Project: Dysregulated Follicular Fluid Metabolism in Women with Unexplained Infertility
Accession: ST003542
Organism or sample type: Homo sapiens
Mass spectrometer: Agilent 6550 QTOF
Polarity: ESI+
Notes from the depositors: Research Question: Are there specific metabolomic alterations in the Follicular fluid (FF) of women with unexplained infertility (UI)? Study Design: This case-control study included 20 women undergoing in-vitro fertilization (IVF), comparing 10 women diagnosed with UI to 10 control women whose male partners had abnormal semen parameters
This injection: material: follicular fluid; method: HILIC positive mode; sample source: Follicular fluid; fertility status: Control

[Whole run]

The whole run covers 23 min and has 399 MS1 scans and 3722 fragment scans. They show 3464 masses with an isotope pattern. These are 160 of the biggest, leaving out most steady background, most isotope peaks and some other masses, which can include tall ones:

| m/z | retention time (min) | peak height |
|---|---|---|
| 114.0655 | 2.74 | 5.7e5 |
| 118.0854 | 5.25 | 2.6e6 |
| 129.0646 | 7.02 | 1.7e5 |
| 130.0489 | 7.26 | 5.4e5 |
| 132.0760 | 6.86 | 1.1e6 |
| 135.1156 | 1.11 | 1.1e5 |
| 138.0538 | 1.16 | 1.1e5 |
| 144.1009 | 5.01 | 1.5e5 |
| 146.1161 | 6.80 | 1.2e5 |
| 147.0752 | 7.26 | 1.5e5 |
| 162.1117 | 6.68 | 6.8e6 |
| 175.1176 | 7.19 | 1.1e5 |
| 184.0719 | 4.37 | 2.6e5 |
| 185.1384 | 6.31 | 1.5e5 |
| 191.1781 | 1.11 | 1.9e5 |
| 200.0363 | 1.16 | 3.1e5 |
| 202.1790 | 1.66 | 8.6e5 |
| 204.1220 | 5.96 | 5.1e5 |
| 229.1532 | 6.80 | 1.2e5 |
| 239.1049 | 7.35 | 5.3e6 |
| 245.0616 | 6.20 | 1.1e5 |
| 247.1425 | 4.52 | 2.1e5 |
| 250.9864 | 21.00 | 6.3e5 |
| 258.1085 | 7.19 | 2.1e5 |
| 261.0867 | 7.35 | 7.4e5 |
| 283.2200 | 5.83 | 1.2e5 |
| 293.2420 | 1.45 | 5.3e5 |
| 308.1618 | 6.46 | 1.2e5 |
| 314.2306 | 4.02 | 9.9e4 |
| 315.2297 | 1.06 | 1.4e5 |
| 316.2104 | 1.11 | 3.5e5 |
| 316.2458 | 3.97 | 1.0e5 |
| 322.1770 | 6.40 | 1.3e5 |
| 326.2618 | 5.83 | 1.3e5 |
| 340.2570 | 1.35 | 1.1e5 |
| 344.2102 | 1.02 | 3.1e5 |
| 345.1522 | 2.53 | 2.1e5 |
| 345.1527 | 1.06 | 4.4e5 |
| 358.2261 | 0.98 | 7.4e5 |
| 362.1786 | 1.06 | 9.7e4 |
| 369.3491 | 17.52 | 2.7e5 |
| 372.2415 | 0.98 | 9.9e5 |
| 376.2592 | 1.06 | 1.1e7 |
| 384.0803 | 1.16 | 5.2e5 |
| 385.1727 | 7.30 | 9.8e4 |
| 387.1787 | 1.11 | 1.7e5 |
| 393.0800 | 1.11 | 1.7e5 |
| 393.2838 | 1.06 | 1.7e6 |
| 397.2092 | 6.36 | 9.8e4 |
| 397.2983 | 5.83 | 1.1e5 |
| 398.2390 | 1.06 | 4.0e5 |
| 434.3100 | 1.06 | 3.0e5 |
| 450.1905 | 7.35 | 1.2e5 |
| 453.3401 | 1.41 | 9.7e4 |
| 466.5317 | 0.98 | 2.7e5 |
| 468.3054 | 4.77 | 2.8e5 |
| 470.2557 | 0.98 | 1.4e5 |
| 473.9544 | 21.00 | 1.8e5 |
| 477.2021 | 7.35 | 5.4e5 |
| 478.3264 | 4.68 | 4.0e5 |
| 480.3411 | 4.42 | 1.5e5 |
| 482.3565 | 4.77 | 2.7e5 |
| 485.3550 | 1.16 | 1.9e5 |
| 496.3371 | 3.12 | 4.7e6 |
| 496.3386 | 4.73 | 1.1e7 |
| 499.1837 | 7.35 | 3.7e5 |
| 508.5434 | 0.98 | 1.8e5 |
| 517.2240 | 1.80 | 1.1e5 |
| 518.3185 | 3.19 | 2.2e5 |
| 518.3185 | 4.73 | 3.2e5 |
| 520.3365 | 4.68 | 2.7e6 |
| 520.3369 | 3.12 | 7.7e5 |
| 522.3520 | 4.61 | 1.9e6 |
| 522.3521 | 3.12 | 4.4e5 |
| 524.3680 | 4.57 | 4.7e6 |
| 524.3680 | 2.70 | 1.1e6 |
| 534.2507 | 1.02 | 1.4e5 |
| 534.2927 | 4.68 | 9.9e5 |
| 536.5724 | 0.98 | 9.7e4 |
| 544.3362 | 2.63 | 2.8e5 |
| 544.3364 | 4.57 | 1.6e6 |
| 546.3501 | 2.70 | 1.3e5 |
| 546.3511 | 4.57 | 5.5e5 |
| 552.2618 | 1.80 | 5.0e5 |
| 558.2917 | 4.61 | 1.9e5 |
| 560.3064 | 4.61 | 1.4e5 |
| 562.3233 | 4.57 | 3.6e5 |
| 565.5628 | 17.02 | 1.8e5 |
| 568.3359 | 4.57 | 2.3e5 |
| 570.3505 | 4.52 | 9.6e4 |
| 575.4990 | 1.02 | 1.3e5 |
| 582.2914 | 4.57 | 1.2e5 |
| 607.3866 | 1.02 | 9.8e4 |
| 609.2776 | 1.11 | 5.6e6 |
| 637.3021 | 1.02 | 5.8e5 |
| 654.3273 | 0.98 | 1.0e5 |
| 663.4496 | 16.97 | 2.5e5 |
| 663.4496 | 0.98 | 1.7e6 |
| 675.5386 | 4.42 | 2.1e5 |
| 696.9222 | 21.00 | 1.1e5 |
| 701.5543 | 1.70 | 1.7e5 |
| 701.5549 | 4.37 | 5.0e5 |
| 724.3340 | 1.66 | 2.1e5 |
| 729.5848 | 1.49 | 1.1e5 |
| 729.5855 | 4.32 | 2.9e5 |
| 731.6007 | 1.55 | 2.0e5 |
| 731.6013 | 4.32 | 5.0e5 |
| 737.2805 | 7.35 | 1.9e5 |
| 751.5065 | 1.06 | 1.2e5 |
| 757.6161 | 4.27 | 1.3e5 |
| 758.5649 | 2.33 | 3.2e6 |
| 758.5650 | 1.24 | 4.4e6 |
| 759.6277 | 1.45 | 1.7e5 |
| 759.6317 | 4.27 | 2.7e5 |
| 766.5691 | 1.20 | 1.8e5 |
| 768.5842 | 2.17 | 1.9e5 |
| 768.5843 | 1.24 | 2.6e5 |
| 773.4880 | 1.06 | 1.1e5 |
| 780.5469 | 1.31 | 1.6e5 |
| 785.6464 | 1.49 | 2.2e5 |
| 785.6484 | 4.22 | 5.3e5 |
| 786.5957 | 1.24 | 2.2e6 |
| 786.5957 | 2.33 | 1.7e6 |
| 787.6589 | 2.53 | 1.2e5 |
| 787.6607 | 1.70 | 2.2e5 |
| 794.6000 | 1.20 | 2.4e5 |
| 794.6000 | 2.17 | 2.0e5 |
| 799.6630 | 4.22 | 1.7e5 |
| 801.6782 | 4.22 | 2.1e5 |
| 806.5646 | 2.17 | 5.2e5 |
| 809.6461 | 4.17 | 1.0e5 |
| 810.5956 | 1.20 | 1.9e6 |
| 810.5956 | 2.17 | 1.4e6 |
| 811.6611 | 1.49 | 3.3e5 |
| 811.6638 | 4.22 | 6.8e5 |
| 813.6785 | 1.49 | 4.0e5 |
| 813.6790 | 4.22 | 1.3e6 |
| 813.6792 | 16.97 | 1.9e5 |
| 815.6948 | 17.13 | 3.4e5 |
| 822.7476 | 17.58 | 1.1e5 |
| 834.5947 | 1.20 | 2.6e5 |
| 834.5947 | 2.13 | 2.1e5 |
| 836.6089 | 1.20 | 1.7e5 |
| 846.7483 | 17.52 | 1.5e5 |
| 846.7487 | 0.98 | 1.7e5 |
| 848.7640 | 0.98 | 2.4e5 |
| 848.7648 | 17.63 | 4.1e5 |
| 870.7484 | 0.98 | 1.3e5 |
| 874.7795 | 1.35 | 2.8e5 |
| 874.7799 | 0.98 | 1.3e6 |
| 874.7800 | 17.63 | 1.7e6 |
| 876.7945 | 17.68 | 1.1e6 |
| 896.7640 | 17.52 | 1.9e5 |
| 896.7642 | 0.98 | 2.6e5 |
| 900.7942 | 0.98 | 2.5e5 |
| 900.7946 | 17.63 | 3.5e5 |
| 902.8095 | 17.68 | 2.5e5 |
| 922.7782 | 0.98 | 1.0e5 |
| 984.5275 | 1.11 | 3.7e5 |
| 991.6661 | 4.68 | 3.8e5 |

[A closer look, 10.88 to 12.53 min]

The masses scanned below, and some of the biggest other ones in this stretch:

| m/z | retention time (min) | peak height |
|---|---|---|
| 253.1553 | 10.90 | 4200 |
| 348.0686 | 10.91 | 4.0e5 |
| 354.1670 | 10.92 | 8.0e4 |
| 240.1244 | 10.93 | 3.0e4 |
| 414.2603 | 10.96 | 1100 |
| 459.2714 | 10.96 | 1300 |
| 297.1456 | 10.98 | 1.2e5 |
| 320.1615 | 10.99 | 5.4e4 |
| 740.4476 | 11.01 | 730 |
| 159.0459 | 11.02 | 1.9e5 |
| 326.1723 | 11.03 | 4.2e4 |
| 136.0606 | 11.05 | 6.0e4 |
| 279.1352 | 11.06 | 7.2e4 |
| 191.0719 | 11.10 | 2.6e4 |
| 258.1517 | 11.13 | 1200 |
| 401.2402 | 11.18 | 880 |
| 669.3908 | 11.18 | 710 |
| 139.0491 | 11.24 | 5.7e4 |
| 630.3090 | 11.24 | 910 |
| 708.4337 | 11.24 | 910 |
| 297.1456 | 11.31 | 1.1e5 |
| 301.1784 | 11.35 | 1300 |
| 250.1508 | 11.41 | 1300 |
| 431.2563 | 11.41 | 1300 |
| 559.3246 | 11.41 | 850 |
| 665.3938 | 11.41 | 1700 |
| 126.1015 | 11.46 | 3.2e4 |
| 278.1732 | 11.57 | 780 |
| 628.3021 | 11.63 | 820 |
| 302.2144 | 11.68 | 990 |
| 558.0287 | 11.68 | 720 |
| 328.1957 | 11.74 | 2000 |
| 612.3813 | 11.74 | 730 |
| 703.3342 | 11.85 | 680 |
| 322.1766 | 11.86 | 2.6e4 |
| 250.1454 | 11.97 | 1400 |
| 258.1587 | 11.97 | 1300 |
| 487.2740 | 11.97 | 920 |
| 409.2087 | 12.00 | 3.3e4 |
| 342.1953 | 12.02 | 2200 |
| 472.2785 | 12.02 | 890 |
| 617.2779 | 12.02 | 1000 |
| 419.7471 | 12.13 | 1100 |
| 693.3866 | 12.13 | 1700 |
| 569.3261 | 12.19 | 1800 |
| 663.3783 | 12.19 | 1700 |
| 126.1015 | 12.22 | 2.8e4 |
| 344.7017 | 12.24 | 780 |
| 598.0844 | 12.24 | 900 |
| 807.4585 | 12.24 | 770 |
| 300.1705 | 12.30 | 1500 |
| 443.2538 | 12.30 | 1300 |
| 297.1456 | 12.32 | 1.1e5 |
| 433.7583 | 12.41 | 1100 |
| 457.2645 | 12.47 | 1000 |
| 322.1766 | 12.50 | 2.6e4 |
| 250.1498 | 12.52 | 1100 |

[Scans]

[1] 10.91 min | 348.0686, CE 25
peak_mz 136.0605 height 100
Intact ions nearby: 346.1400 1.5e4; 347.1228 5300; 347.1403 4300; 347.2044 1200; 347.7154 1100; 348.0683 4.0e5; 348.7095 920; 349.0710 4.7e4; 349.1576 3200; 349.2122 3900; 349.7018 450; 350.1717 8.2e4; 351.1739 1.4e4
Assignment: [M+H]+ of C10H14N5O7P; probably adenosine 5'-monophosphate, Nc1ncnc2c1ncn2C1OC(COP(=O)(O)O)C(O)C1O or a near isomer. (p = 0.84).
Possible structures for C10H14N5O7P [M+H]+ (probability): adenosine 5'-monophosphate, Nc1ncnc2c1ncn2C1OC(COP(=O)(O)O)C(O)C1O (40%); none of these (60%)
Peak assignments: 136.0605 C5H6N5+

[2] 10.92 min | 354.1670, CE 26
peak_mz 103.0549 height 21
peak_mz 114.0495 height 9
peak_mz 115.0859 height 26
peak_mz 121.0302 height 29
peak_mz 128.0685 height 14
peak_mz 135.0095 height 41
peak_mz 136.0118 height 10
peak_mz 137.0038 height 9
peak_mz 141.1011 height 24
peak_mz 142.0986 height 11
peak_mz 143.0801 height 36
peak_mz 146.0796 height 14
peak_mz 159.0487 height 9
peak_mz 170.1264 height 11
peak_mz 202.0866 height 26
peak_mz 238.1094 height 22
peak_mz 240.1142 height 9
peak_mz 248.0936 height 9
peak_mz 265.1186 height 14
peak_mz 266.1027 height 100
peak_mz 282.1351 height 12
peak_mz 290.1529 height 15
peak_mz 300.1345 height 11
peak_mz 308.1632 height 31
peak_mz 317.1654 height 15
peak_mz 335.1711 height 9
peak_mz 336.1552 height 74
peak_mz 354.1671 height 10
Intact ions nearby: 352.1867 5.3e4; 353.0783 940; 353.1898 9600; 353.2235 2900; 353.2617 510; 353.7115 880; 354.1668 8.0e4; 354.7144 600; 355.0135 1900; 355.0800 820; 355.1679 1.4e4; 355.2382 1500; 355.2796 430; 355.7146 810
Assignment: Mass differences fit 3 H2O to 300.1345. Small ions: 146.0796 C6H12NO3+, 143.0801 C6H11N2O2+, 141.1011 C7H13N2O+, 115.0859 C5H11N2O+.

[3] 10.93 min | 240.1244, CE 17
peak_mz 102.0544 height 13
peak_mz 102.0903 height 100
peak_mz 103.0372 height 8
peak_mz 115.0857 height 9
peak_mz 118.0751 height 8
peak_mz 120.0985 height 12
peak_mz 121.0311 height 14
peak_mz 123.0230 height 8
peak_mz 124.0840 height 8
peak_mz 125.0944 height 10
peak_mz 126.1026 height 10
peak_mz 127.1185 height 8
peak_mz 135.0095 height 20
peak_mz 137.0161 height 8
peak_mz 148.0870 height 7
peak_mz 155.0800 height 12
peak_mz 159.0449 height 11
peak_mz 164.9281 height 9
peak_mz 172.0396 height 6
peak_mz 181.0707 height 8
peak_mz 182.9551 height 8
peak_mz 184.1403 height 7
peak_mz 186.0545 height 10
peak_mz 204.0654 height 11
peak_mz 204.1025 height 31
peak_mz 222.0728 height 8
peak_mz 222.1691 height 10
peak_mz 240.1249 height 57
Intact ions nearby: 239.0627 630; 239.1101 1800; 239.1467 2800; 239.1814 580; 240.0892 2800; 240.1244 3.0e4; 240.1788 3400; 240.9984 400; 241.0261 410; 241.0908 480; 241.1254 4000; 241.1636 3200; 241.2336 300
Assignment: Mass differences fit 2 H2O to 204.1025. Small ions: 102.0903 C5H12NO+, 102.0544 C4H8NO2+.

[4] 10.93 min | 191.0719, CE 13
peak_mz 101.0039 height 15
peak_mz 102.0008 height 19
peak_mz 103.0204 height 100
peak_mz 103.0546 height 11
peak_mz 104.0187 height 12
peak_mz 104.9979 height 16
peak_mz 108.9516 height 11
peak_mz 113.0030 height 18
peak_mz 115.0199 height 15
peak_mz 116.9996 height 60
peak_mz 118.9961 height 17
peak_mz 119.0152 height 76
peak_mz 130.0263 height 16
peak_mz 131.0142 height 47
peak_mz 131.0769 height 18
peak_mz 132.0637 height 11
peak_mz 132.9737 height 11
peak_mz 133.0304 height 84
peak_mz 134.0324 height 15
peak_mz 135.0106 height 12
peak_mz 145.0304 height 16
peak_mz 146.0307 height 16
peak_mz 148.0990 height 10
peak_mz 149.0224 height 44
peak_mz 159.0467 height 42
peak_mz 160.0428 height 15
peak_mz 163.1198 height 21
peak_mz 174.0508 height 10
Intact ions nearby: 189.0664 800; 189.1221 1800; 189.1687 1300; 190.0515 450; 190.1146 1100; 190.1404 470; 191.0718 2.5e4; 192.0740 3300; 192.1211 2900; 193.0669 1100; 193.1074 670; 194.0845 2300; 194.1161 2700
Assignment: Mass differences fit CH4O to 159.0467, C2H6O to 145.0304, C4H8 to 135.0106. Ranked ion formulas (unconfirmed): C8H15O3S+, score 0.62. If C8H15O3S+: assigned ions: 159.0467 C7H11O2S+, 145.0304 C6H9O2S+, 135.0106 C4H7O3S+, 133.0304 C5H9O2S+, 131.0142 C5H7O2S+, 119.0152 C4H7O2S+, 116.9996 C4H5O2S+, 115.0199 C5H7OS+, 103.0204 C4H7OS+, 101.0039 C4H5OS+.

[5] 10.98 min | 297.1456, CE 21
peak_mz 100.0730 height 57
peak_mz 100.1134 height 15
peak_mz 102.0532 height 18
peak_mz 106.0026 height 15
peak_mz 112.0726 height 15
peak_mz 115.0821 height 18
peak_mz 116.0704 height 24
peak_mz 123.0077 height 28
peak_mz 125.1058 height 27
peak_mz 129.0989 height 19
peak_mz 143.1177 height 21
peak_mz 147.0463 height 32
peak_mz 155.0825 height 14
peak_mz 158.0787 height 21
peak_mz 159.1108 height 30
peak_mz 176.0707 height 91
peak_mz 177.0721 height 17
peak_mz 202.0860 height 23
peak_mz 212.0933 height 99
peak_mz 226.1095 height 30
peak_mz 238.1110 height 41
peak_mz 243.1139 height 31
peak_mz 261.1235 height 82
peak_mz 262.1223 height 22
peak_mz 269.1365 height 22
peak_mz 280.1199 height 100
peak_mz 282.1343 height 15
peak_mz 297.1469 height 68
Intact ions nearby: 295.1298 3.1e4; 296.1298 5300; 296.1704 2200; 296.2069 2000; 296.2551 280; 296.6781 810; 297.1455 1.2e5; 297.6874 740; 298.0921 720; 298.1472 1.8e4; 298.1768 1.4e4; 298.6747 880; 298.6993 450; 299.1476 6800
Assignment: Mass differences fit NH3 to 280.1199, 2 H2O to 261.1235, 3 H2O to 243.1139. Small ions: 125.1058 C7H13N2+.

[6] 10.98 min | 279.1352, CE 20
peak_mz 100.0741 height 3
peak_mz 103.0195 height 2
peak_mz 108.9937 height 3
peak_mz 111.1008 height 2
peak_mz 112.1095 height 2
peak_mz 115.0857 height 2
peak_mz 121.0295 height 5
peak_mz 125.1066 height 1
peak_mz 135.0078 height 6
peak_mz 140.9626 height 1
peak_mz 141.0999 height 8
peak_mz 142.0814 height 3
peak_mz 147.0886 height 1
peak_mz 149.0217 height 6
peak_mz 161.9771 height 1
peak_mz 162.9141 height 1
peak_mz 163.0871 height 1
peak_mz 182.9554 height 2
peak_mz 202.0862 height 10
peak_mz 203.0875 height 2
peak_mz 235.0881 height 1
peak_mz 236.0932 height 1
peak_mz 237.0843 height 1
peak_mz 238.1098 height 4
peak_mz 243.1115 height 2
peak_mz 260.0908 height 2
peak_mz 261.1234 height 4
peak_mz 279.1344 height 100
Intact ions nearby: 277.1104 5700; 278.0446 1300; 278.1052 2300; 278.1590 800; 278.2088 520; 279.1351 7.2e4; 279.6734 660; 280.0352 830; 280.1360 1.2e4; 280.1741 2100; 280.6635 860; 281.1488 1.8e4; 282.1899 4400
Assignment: Mass differences fit H2O to 261.1234. Small ions: 125.1066 C7H13N2+, 115.0857 C5H11N2O+.

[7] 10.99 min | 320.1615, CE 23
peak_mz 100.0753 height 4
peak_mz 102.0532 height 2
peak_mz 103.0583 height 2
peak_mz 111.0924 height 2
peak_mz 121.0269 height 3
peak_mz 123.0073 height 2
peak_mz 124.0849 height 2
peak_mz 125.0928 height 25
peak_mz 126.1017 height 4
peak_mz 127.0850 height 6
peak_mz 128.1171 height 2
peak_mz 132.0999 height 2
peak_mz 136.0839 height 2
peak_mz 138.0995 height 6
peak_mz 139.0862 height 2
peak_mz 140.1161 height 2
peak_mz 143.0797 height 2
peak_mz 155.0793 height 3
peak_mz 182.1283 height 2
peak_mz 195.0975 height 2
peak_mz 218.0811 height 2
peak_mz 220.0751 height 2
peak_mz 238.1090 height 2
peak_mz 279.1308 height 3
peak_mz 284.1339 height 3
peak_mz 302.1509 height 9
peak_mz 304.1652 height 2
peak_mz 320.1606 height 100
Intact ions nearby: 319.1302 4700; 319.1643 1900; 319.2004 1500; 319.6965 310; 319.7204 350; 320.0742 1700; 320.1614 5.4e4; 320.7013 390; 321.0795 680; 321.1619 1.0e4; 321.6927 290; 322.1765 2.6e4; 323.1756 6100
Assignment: Mass differences fit H2O to 302.1509. Small ions: 128.1171 C6H14N3+, 126.1017 C6H12N3+, 100.0753 C5H10NO+.

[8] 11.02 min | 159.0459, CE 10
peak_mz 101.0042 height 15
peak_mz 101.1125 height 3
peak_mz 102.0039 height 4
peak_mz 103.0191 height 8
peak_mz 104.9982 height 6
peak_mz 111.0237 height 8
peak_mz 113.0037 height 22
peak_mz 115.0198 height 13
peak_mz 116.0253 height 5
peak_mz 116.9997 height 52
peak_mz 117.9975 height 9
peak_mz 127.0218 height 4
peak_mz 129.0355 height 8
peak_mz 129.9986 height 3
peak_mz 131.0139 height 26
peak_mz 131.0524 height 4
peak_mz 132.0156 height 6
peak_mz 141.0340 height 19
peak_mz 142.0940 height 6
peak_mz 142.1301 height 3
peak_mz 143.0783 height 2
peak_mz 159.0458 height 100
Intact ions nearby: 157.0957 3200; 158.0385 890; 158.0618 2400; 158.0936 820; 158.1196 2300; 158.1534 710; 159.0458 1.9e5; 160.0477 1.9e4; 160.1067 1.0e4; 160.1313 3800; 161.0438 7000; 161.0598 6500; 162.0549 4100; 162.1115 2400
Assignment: Composition C7H11O2S+; not identified further. May be an in-source fragment. (p = 0.92).
Peak assignments: 101.0042 C4H5OS+ (loss of C3H6O); 113.0037 C5H5OS+ (loss of C2H6O); 115.0198 C5H7OS+ (loss of C2H4O); 116.9997 C4H5O2S+ (loss of C3H6); 129.0355 C6H9OS+ (loss of CH2O); 131.0524 C6H11OS+ (loss of CO); 159.0458 C7H11O2S+ (precursor)

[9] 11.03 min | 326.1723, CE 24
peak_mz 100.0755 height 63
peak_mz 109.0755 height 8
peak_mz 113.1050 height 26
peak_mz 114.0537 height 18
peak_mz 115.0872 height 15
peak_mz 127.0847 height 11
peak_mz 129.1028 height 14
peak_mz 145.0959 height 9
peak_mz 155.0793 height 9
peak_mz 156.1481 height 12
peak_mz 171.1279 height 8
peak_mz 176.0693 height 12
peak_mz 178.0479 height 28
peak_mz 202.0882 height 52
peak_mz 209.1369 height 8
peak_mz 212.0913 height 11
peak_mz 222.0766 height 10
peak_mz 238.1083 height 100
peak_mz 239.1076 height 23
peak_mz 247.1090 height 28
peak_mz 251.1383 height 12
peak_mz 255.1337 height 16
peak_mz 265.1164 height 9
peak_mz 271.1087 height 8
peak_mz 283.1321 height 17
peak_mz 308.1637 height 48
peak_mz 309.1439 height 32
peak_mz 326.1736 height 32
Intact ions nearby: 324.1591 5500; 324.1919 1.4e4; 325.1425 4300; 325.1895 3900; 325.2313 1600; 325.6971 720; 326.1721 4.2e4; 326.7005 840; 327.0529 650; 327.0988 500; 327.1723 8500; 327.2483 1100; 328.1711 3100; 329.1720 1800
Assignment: Small ions: 156.1481 C8H18N3+, 145.0959 C6H13N2O2+, 114.0537 C5H8NO2+, 109.0755 C6H9N2+.

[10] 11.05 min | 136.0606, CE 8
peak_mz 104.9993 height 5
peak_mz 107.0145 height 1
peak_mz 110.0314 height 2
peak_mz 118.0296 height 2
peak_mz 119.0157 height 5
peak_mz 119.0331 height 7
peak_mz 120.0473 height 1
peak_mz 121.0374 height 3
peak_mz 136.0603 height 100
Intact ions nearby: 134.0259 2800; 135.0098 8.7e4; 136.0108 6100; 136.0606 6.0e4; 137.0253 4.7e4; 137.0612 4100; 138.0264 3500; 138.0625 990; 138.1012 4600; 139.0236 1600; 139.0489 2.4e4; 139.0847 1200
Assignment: Mass differences fit NH3 to 119.0331. Small ions: 119.0331 C4H7O4+.

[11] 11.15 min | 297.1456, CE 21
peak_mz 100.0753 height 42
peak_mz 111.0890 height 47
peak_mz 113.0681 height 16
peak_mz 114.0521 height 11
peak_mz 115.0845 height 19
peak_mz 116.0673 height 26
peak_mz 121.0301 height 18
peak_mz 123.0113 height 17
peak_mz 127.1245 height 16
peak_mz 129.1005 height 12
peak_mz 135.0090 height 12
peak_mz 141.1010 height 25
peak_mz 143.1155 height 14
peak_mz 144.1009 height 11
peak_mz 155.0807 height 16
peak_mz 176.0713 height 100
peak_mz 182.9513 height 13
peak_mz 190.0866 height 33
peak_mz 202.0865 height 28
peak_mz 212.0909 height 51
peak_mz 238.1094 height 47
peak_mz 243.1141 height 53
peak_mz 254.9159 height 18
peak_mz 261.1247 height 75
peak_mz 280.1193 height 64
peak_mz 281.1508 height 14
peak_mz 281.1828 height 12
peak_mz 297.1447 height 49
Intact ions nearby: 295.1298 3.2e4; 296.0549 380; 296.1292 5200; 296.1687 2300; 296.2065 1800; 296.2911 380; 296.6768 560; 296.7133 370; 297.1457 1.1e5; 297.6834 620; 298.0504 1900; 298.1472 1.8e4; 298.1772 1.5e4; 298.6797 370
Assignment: Mass differences fit NH3 to 280.1193, 2 H2O to 261.1247, 3 H2O to 243.1141. Small ions: 155.0807 C7H11N2O2+, 144.1009 C7H14NO2+, 141.1010 C7H13N2O+, 100.0753 C5H10NO+.

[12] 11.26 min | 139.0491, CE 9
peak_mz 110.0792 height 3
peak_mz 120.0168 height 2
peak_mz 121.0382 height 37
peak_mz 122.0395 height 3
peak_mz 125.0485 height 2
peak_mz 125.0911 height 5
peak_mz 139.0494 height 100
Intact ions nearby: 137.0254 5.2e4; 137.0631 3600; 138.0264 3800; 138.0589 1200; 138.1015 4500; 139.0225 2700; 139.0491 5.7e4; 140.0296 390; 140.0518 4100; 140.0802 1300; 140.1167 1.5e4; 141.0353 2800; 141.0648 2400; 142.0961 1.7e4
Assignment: C6H7N2O2+; most likely C6H6N2O2 as [M+H]+. No structure assigned. (p = 0.92).
Peak assignments: 121.0382 C6H5N2O+ (loss of H2O); 139.0494 C6H7N2O2+ (precursor)

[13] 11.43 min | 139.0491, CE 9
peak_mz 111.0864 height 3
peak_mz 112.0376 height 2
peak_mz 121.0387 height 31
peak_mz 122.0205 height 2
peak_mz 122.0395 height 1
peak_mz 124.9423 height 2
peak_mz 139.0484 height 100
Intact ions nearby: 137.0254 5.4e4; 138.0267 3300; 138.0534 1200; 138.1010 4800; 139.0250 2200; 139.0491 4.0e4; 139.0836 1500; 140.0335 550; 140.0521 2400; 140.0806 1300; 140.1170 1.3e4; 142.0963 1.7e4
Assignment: C6H7N2O2+; most likely C6H6N2O2 as [M+H]+. No structure assigned. (p = 0.96).
Possible structures for C6H6N2O2 [M+H]+ (probability): 6-aminonicotinic acid, Nc1ccc(C(=O)O)cn1 (29%); 2-aminonicotinic acid, Nc1ncccc1C(=O)O (13%); 1H-1,3-diazepine-5-carboxylic acid, O=C(O)C1=CN=CNC=C1 (7%); Urocanic acid, O=C(O)C=Cc1cnc[nH]1 (6%); 1H-diazepine-4-carboxylic acid, O=C(O)C1=CC=CNN=C1 (4%); none of these (41%)
Peak assignments: 112.0376 C5H6NO2+ (loss of HCN); 121.0387 C6H5N2O+ (loss of H2O); 139.0484 C6H7N2O2+ (precursor)

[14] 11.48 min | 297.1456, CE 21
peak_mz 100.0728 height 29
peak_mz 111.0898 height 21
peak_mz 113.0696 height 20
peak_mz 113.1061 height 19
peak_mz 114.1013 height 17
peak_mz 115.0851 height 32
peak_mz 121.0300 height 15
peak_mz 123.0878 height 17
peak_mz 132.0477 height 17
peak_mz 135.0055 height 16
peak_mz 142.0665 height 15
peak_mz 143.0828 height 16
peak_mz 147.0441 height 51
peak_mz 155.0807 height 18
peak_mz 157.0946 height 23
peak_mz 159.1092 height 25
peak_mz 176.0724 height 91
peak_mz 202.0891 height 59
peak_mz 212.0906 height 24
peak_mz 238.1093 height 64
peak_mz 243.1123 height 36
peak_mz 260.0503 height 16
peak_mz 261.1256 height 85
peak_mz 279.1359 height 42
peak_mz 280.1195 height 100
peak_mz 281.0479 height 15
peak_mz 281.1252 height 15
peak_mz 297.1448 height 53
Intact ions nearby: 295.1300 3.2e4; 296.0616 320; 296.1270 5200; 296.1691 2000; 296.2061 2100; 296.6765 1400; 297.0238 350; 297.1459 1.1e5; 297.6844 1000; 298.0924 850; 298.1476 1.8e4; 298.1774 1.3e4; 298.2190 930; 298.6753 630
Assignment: Mass differences fit NH3 to 280.1195, H2O to 279.1359, 2 H2O to 261.1256. Small ions: 155.0807 C7H11N2O2+, 114.1013 C5H12N3+, 113.1061 C6H13N2+, 113.0696 C5H9N2O+.

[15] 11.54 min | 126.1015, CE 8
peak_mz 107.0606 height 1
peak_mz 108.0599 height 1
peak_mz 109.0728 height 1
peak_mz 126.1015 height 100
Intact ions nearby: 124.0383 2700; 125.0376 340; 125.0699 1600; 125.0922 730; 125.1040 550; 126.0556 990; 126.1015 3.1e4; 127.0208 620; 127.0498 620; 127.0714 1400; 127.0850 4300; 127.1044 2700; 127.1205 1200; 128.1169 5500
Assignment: C6H12N3+; most likely C6H11N3 as [M+H]+. No structure assigned.

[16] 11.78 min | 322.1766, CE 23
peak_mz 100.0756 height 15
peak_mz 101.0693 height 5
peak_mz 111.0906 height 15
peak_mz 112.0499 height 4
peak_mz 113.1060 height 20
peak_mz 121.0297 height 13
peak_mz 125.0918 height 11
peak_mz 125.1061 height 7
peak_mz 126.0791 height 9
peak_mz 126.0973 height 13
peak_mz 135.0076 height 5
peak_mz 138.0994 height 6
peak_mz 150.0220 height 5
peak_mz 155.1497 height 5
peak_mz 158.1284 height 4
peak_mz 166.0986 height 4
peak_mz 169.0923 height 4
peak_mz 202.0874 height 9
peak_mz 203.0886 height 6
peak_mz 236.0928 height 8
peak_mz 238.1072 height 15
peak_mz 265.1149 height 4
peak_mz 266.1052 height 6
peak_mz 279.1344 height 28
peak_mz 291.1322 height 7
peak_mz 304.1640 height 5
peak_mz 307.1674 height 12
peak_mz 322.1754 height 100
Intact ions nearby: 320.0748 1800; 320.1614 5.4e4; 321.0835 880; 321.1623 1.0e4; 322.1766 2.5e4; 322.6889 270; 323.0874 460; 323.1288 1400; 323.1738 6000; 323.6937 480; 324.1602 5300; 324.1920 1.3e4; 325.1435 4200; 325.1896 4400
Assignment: Small ions: 125.1061 C7H13N2+, 113.1060 C6H13N2+, 112.0499 C4H6N3O+, 111.0906 C6H11N2+. Ranked ion formulas (unconfirmed): C13H28N3O4S+, score 0.33.

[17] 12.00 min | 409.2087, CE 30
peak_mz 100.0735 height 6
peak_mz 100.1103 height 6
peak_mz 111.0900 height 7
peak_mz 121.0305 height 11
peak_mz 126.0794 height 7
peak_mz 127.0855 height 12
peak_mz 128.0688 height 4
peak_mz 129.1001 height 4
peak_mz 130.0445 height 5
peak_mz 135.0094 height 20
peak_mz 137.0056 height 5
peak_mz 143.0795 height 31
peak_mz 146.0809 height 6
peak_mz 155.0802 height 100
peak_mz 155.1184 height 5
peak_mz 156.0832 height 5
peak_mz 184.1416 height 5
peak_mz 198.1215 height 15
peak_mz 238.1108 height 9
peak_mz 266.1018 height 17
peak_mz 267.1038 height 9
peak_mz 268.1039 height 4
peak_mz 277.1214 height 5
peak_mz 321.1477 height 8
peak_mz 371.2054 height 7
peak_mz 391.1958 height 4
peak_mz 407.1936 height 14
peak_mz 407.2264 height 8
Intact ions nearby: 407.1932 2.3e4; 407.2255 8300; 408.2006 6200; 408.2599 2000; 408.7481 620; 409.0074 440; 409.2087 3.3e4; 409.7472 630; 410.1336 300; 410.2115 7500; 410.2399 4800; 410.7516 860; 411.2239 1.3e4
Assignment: Small ions: 155.0802 C7H11N2O2+, 127.0855 C6H11N2O+.

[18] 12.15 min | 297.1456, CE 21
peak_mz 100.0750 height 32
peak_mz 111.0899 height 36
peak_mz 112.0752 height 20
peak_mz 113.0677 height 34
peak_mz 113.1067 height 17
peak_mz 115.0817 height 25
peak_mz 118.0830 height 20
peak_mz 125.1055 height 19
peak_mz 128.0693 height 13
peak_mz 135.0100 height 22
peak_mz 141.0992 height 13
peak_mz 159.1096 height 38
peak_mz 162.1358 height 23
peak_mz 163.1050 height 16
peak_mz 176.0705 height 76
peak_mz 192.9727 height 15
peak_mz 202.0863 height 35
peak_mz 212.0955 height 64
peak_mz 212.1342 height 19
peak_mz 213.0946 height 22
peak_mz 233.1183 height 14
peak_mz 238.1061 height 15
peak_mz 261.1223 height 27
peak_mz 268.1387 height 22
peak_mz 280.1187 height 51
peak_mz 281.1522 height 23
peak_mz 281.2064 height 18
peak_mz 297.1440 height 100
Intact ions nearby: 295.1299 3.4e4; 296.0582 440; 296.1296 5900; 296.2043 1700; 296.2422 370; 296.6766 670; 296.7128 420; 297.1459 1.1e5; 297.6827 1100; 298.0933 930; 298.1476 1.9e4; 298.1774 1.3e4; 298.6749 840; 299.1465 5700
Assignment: Mass differences fit NH3 to 280.1187. Small ions: 113.1067 C6H13N2+, 112.0752 C6H10NO+, 100.0750 C5H10NO+.

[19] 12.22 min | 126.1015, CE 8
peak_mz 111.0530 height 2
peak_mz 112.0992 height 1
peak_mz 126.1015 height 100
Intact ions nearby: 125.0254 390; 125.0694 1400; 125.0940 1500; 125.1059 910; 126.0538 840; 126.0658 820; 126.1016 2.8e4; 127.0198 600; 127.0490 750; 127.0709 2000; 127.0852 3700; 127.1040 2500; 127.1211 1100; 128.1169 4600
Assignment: Tentative composition C6H12N3+. A better scan would help confirm this.

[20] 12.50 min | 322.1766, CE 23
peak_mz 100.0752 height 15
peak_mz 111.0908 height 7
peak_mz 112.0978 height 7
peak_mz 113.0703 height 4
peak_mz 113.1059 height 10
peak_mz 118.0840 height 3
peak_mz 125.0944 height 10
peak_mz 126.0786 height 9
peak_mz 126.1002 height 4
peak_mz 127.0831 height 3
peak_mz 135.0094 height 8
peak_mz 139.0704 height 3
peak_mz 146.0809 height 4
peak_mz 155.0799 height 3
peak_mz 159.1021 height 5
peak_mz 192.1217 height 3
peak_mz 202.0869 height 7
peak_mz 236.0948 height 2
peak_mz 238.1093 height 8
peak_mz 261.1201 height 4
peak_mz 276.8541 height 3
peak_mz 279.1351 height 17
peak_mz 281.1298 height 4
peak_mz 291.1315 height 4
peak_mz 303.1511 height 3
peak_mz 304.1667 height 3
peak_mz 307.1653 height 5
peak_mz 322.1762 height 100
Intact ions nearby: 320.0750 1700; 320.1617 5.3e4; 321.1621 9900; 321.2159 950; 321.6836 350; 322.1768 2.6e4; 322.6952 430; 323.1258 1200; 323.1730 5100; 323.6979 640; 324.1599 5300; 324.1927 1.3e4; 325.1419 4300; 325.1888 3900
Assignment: Mass differences fit H2O to 304.1667. Small ions: 113.0703 C5H9N2O+, 111.0908 C6H11N2+, 100.0752 C5H10NO+.

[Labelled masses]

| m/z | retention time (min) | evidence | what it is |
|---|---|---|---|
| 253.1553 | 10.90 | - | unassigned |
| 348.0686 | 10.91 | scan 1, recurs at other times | likely adenosine 5'-monophosphate or an isomer, C10H14N5O7P [M+H]+ (perhaps background, or a peak's tail) |
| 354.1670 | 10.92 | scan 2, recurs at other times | unassigned (perhaps background, or a peak's tail) |
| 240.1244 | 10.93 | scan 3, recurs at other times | unassigned (perhaps background, or a peak's tail) |
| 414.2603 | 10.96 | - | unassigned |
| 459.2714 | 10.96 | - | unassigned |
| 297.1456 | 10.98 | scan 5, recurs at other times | unassigned (perhaps background, or a peak's tail) |
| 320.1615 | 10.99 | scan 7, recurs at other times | unassigned (perhaps background, or a peak's tail) |
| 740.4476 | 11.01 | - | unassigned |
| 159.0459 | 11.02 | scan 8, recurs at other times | probably C7H11O2S+ (perhaps background, or a peak's tail) |
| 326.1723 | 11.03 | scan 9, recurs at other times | unassigned (perhaps background, or a peak's tail) |
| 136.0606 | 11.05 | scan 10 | unassigned |
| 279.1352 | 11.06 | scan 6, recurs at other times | unassigned (perhaps background, or a peak's tail) |
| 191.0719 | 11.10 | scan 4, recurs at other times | unassigned (perhaps background, or a peak's tail) |
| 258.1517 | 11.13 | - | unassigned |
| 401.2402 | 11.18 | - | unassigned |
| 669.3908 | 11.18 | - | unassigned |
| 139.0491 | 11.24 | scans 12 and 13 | probably C6H6N2O2 [M+H]+ |
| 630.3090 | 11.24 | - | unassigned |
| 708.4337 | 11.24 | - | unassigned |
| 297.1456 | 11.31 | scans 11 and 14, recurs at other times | unassigned (perhaps background, or a peak's tail) |
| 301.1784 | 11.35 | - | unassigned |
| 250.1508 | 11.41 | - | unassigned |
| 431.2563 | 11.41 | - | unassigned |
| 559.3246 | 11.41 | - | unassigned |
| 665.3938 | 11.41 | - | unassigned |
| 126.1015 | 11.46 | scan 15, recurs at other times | probably C6H11N3 [M+H]+ (perhaps background, or a peak's tail) |
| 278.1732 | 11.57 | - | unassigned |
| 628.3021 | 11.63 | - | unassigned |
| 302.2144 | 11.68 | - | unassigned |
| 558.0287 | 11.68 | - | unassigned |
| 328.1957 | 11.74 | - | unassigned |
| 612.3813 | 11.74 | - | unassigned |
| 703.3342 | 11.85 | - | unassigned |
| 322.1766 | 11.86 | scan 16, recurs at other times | unassigned (perhaps background, or a peak's tail) |
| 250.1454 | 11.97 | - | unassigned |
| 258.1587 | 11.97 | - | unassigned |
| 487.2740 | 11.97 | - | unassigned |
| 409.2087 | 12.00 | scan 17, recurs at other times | unassigned (perhaps background, or a peak's tail) |
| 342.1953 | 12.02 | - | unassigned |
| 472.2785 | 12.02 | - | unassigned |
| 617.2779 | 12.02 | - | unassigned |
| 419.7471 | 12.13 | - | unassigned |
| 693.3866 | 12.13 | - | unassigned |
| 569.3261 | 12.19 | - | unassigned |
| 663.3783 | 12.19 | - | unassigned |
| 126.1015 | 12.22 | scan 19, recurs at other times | tentatively C6H12N3+ (perhaps background, or a peak's tail) |
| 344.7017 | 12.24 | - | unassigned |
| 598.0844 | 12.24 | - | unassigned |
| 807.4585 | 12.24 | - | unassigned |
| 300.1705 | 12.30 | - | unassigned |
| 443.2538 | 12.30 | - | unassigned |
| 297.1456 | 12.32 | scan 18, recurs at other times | unassigned (perhaps background, or a peak's tail) |
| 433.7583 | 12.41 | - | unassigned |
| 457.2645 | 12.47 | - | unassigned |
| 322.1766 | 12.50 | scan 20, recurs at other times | unassigned (perhaps background, or a peak's tail) |
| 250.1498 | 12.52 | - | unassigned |